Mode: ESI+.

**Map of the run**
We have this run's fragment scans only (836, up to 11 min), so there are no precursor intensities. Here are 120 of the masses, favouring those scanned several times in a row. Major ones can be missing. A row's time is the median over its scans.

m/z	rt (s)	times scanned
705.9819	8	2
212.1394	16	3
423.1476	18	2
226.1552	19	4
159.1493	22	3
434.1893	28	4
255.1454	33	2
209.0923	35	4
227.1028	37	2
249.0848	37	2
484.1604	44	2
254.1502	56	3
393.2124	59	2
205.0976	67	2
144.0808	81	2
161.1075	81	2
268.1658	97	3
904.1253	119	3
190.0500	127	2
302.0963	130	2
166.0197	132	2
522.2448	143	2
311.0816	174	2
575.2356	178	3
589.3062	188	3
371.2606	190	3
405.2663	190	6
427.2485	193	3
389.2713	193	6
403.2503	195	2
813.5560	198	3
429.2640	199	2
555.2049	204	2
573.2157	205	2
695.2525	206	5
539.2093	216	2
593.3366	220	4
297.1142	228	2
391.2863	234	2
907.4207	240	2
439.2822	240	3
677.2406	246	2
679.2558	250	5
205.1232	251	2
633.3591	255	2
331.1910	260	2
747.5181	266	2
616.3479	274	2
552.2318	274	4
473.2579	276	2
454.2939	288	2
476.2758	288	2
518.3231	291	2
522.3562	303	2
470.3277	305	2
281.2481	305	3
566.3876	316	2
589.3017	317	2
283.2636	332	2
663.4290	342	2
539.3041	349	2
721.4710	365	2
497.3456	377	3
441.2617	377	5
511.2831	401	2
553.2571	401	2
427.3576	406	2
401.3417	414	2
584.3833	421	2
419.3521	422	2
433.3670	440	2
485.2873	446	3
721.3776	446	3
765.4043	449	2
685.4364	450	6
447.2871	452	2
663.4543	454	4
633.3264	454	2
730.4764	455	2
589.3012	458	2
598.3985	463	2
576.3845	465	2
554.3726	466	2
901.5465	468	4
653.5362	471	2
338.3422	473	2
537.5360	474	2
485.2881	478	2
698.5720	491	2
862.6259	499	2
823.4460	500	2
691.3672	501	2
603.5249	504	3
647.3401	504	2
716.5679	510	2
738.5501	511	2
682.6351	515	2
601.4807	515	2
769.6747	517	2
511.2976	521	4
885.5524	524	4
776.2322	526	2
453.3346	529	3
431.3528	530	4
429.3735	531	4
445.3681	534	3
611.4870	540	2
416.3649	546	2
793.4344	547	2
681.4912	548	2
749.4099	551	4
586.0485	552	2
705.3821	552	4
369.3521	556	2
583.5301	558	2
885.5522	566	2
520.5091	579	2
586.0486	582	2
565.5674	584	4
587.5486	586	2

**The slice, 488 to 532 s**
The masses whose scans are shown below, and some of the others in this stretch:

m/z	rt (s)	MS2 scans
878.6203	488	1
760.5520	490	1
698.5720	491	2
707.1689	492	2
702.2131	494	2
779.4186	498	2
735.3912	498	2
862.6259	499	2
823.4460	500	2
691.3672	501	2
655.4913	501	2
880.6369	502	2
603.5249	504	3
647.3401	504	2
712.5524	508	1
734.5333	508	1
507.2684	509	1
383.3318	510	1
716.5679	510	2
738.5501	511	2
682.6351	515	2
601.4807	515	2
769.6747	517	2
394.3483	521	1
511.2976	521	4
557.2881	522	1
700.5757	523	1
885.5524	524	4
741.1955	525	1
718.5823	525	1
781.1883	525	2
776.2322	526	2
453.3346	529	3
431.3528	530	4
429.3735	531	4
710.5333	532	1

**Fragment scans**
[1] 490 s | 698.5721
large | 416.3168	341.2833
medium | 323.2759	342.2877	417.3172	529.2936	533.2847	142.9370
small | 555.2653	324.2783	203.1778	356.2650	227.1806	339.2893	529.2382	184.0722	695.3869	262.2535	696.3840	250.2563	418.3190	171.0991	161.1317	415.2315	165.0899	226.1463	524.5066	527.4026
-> Best ion formula, uncertain: C44H76NO5+.
Candidates for C44H75NO5 [M+H]+, with the chance of each:
- CCCCCCCCC=CCCCCCCCC(=O)OC1CCC2(C)C(CCC3C2CCC2(C)C(C(C)CCC(=O)NCC(=O)O)CCC32)C1, p=0.34
- CCC=CCC=CCC=CCC=CCCC(CCCCCCCC(=O)NCC(=O)O)OC(=O)CCCCCCCC=CCCCCCCCC, p=0.05
- something else, p=0.61
Peak assignments:
- m/z 161.1317 C12H17+
- m/z 227.1806 C17H23+
- m/z 262.2535 C18H32N+
- m/z 323.2759 C24H35+
- m/z 339.2893 C21H39O3+
- m/z 341.2833 C24H37O+
- m/z 416.3168 C26H42NO3+
- m/z 524.5066 C33H66NO3+

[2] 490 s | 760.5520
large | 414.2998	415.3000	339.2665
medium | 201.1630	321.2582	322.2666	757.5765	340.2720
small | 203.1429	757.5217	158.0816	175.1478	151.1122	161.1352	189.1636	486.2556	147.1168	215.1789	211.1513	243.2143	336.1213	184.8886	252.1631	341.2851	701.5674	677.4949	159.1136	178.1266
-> Likely formula C48H73NO6 ([M+H]+, ion C48H74NO6+).
Candidates for C48H73NO6 [M+H]+, with the chance of each:
- CCC=CCC=CCC=CCC=CCC=CCC=CCCC(=O)OC1CCC2(C)C(CCC3C2CC(O)C2(C)C(C(C)CCC(=O)NCC(=O)O)CCC32)C1, p=0.21
- something else, p=0.79
Peak assignments:
- m/z 147.1168 C11H15+
- m/z 151.1122 C10H15O+
- m/z 158.0816 C7H12NO3+
- m/z 175.1478 C13H19+
- m/z 189.1636 C14H21+
- m/z 201.1630 C15H21+
- m/z 203.1429 C14H19O+
- m/z 215.1789 C16H23+
- m/z 321.2582 C24H33+
- m/z 322.2666 C24H34+•
- m/z 341.2851 C24H37O+
- m/z 414.2998 C26H40NO3+
- m/z 415.3000 C30H39O+
- m/z 677.4949 C47H65O3+

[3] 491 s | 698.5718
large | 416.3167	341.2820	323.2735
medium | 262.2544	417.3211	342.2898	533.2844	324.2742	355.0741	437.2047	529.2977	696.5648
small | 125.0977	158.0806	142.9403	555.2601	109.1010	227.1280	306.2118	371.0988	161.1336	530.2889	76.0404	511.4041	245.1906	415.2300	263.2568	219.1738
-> Best ion formula, uncertain: C44H76NO5+. This scan alone may not settle the call.

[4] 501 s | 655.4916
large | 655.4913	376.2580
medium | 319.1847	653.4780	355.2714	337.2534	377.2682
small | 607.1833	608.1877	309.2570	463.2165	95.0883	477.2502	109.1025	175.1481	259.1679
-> Best ion formula, uncertain: C39H68NaO6+. Another ion of the same compound would help confirm this.
Peak assignments:
- m/z 175.1481 C13H19+
- m/z 259.1679 C15H24NaO2+
- m/z 337.2534 C24H33O+
- m/z 655.4913 precursor

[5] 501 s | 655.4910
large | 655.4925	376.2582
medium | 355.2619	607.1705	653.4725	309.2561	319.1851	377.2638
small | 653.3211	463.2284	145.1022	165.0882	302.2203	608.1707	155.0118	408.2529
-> Best ion formula, uncertain: C39H68NaO6+. Another ion of the same compound would help confirm this.
Peak assignments:
- m/z 145.1022 C11H13+
- m/z 165.0882 C8H14NaO2+
- m/z 408.2529 C23H36O6+•
- m/z 655.4925 precursor

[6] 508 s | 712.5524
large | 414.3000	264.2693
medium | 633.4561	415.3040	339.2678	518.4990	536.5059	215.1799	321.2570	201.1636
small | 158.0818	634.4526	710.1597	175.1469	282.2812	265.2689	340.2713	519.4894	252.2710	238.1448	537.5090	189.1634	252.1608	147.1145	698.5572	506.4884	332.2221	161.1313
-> Likely formula C44H73NO6 ([M+H]+, ion C44H74NO6+).
Candidates for C44H73NO6 [M+H]+, with the chance of each:
- CCCCCC=CCC=CCCCCCCCC(=O)OC1CCC2(C)C(CCC3C2CC(O)C2(C)C(C(C)CCC(=O)NCC(=O)O)CCC32)C1, p=0.47
- CCCCCC=CCC=CCCCCCCCC(=O)OC1CCC2(C)C(C1)CC(O)C1C2CCC2(C)C(C(C)CCC(=O)NCC(=O)O)CCC12 (in silico), p=0.05
- something else, p=0.48
Peak assignments:
- m/z 158.0818 C7H12NO3+
- m/z 189.1634 C14H21+
- m/z 201.1636 C15H21+
- m/z 215.1799 C16H23+
- m/z 238.1448 C13H20NO3+
- m/z 252.1608 C14H22NO3+
- m/z 264.2693 C18H34N+
- m/z 282.2812 C18H36NO+
- m/z 321.2570 C24H33+
- m/z 332.2221 C20H30NO3+
- m/z 339.2678 C24H35O+
- m/z 414.3000 C26H40NO3+
- m/z 536.5059 C34H66NO3+

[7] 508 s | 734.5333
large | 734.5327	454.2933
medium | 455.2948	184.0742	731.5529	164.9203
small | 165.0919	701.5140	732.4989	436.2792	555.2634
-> Elutes with scan 6, and together they fit one molecule, C44H73NO6, as [M+H]+ there and [M+Na]+ here. That would make the ion C44H73NNaO6+.
Peak assignments:
- m/z 165.0919 C10H13O2+
- m/z 734.5327 precursor

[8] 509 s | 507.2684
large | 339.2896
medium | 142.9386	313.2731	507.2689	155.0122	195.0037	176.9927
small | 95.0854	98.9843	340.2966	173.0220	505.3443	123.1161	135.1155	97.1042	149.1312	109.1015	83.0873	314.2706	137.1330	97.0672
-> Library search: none. Candidate ion formulas, none certain: C22H45NaO9P+ 0.21; C24H40N2NaO8+ 0.10. Small ions: 95.0854 C7H11+.

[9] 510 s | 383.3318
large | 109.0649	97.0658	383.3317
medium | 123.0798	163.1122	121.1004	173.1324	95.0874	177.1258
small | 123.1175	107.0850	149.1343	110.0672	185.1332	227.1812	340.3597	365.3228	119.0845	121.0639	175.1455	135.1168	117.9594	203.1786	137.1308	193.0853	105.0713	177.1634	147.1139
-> Composition C27H43O+; not identified further.
Peak assignments:
- m/z 97.0658 C6H9O+
- m/z 107.0850 C8H11+
- m/z 109.0649 C7H9O+
- m/z 121.1004 C9H13+
- m/z 123.0798 C8H11O+
- m/z 123.1175 C9H15+
- m/z 135.1168 C10H15+
- m/z 163.1122 C11H15O+
- m/z 173.1324 C13H17+
- m/z 177.1634 C13H21+
- m/z 185.1332 C14H17+
- m/z 203.1786 C15H23+
- m/z 227.1812 C17H23+
- m/z 365.3228 C27H41+ (H2O lost)
- m/z 383.3317 precursor

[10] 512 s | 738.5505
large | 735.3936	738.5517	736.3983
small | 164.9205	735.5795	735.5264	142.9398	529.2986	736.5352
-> Composition C40H77NNaO9+; not identified further. Another ion of the same compound would help confirm this. Some main peaks are unassigned, so the spectrum may be mixed.

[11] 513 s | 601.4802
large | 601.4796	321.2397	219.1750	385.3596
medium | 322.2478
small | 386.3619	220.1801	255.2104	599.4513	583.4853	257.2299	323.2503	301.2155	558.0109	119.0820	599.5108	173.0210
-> Best ion formula, uncertain: C36H66NaO5+. Another ion of the same compound would help confirm this.
Peak assignments:
- m/z 219.1750 C15H23O+
- m/z 321.2397 C18H34NaO3+
- m/z 601.4796 precursor

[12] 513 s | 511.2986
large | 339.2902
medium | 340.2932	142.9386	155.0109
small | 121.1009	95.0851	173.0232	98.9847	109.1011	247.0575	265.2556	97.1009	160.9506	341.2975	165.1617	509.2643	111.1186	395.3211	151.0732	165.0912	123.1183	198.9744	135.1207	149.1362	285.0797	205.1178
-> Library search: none. Formula: undetermined. Small ions: 121.1009 C9H13+, 95.0851 C7H11+.

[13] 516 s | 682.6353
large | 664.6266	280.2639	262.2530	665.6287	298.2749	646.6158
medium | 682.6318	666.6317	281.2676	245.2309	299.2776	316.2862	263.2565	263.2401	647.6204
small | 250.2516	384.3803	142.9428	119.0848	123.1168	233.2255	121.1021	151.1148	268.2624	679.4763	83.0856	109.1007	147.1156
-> Likely formula C42H83NO5 ([M+H]+, ion C42H84NO5+). Class: Sphingolipids.
Peak assignments:
- m/z 83.0856 C6H11+
- m/z 109.1007 C8H13+
- m/z 119.0848 C9H11+
- m/z 121.1021 C9H13+
- m/z 123.1168 C9H15+
- m/z 233.2255 C17H29+
- m/z 262.2530 C18H32N+
- m/z 268.2624 C17H34NO+
- m/z 280.2639 C18H34NO+
- m/z 298.2749 C18H36NO2+
- m/z 316.2862 C18H38NO3+
- m/z 646.6158 C42H80NO3+ (2 H2O lost)
- m/z 664.6266 C42H82NO4+ (H2O lost)
- m/z 682.6318 precursor

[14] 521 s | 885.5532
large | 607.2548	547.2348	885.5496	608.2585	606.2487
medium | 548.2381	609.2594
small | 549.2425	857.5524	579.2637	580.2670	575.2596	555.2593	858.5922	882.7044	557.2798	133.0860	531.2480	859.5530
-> Likely formula C55H72N4O6 ([M+H]+, ion C55H73N4O6+).
Peak assignments:
- m/z 547.2348 C33H31N4O4+
- m/z 579.2637 C34H35N4O5+
- m/z 580.2670 C36H38NO6+
- m/z 606.2487 C35H34N4O6+•
- m/z 607.2548 C35H35N4O6+
- m/z 885.5496 precursor

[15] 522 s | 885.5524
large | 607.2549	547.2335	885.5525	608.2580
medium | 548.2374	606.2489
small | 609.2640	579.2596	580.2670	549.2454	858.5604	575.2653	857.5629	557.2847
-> Likely formula C55H72N4O6 ([M+H]+, ion C55H73N4O6+).
Peak assignments:
- m/z 547.2335 C33H31N4O4+
- m/z 579.2596 C34H35N4O5+
- m/z 580.2670 C36H38NO6+
- m/z 606.2489 C35H34N4O6+•
- m/z 607.2549 C35H35N4O6+
- m/z 885.5525 precursor

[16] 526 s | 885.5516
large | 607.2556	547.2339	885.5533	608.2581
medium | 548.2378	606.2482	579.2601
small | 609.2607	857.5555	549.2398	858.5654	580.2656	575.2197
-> Likely formula C55H72N4O6 ([M+H]+, ion C55H73N4O6+). Class: Tetrapyrroles and derivatives.
Peak assignments:
- m/z 547.2339 C33H31N4O4+
- m/z 579.2601 C34H35N4O5+
- m/z 606.2482 C35H34N4O6+•
- m/z 607.2556 C35H35N4O6+
- m/z 857.5555 C54H73N4O5+ (CO lost)
- m/z 885.5533 precursor

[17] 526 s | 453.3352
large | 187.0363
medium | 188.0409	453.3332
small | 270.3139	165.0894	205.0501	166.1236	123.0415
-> Best ion formula, uncertain: C28H46NaO3+.
Candidates for C28H46O3 [M+Na]+, with the chance of each:
- Cc1c(O)cc2c(c1C=O)OC(C)(CCCC(C)CCCC(C)CCCC(C)C)CC2, p=0.11
- Cc1cc(O)c(C=O)c2c1OC(C)(CCCC(C)CCCC(C)CCCC(C)C)CC2, p=0.10
- CC(=O)c1c(O)ccc2c1OC(C)(CCCC(C)CCCC(C)CCCC(C)C)CC2, p=0.06
- CC(=O)c1cc2c(cc1O)OC(C)(CCCC(C)CCCC(C)CCCC(C)C)CC2, p=0.04
- something else, p=0.69
Peak assignments:
- m/z 187.0363 C9H8NaO3+
- m/z 453.3332 precursor

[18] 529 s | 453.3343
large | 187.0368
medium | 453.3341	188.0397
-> Best ion formula, uncertain: C28H46NaO3+. Another ion of the same compound would help confirm this.
Peak assignments:
- m/z 187.0368 C9H8NaO3+
- m/z 453.3341 precursor

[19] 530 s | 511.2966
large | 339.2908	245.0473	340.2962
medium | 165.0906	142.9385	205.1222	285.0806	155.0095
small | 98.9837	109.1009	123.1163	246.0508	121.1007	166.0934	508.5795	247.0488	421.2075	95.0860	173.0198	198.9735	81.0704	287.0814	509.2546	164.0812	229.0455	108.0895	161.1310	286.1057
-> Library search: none. Formula: undetermined. Small ions: 123.1163 C9H15+, 121.1007 C9H13+, 109.1009 C8H13+.

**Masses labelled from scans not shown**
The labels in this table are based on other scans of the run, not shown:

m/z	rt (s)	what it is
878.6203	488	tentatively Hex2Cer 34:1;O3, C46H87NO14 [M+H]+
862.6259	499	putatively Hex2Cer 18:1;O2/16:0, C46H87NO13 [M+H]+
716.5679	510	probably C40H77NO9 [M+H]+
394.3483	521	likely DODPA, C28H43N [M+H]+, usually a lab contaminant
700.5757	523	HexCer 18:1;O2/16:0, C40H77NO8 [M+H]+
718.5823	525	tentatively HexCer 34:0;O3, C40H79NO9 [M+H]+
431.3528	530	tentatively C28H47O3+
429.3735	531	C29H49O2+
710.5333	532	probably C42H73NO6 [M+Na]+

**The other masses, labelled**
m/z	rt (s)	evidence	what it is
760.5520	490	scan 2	probably C48H73NO6 [M+H]+
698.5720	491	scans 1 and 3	tentatively C44H76NO5+
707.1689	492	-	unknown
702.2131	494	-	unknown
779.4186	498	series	probably a PEG-type polymer or detergent, one of a series with steps of C2H4O
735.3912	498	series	probably a PEG-type polymer or detergent, one of a series with steps of C2H4O
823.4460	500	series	probably a PEG-type polymer or detergent, one of a series with steps of C2H4O
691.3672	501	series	probably a PEG-type polymer or detergent, one of a series with steps of C2H4O
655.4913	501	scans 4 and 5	tentatively C39H68NaO6+
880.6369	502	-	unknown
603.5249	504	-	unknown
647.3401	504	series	probably a PEG-type polymer or detergent, one of a series with steps of C2H4O
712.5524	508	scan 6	probably C44H73NO6 [M+H]+
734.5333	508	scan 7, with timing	probably [M+Na]+ of the molecule that gives 712.5524 (C44H73NO6)
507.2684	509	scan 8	unknown
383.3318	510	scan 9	C27H43O+
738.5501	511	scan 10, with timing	probably [M+Na]+ of the molecule that gives 716.5679 (C40H77NO9)
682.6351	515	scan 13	probably C42H83NO5 [M+H]+
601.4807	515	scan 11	tentatively C36H66NaO5+
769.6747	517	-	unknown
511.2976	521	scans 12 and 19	unknown
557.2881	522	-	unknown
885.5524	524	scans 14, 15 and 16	probably C55H72N4O6 [M+H]+
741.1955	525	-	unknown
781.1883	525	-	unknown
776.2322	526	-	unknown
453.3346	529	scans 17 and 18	tentatively C28H46NaO3+

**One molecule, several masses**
- At 508 s, 2 masses probably come from one molecule, C44H73NO6: 712.5524 [M+H]+ and 734.5333 [M+Na]+.
- At 510 s, 2 masses probably come from one molecule, C40H77NO9: 716.5679 [M+H]+ and 738.5501 [M+Na]+.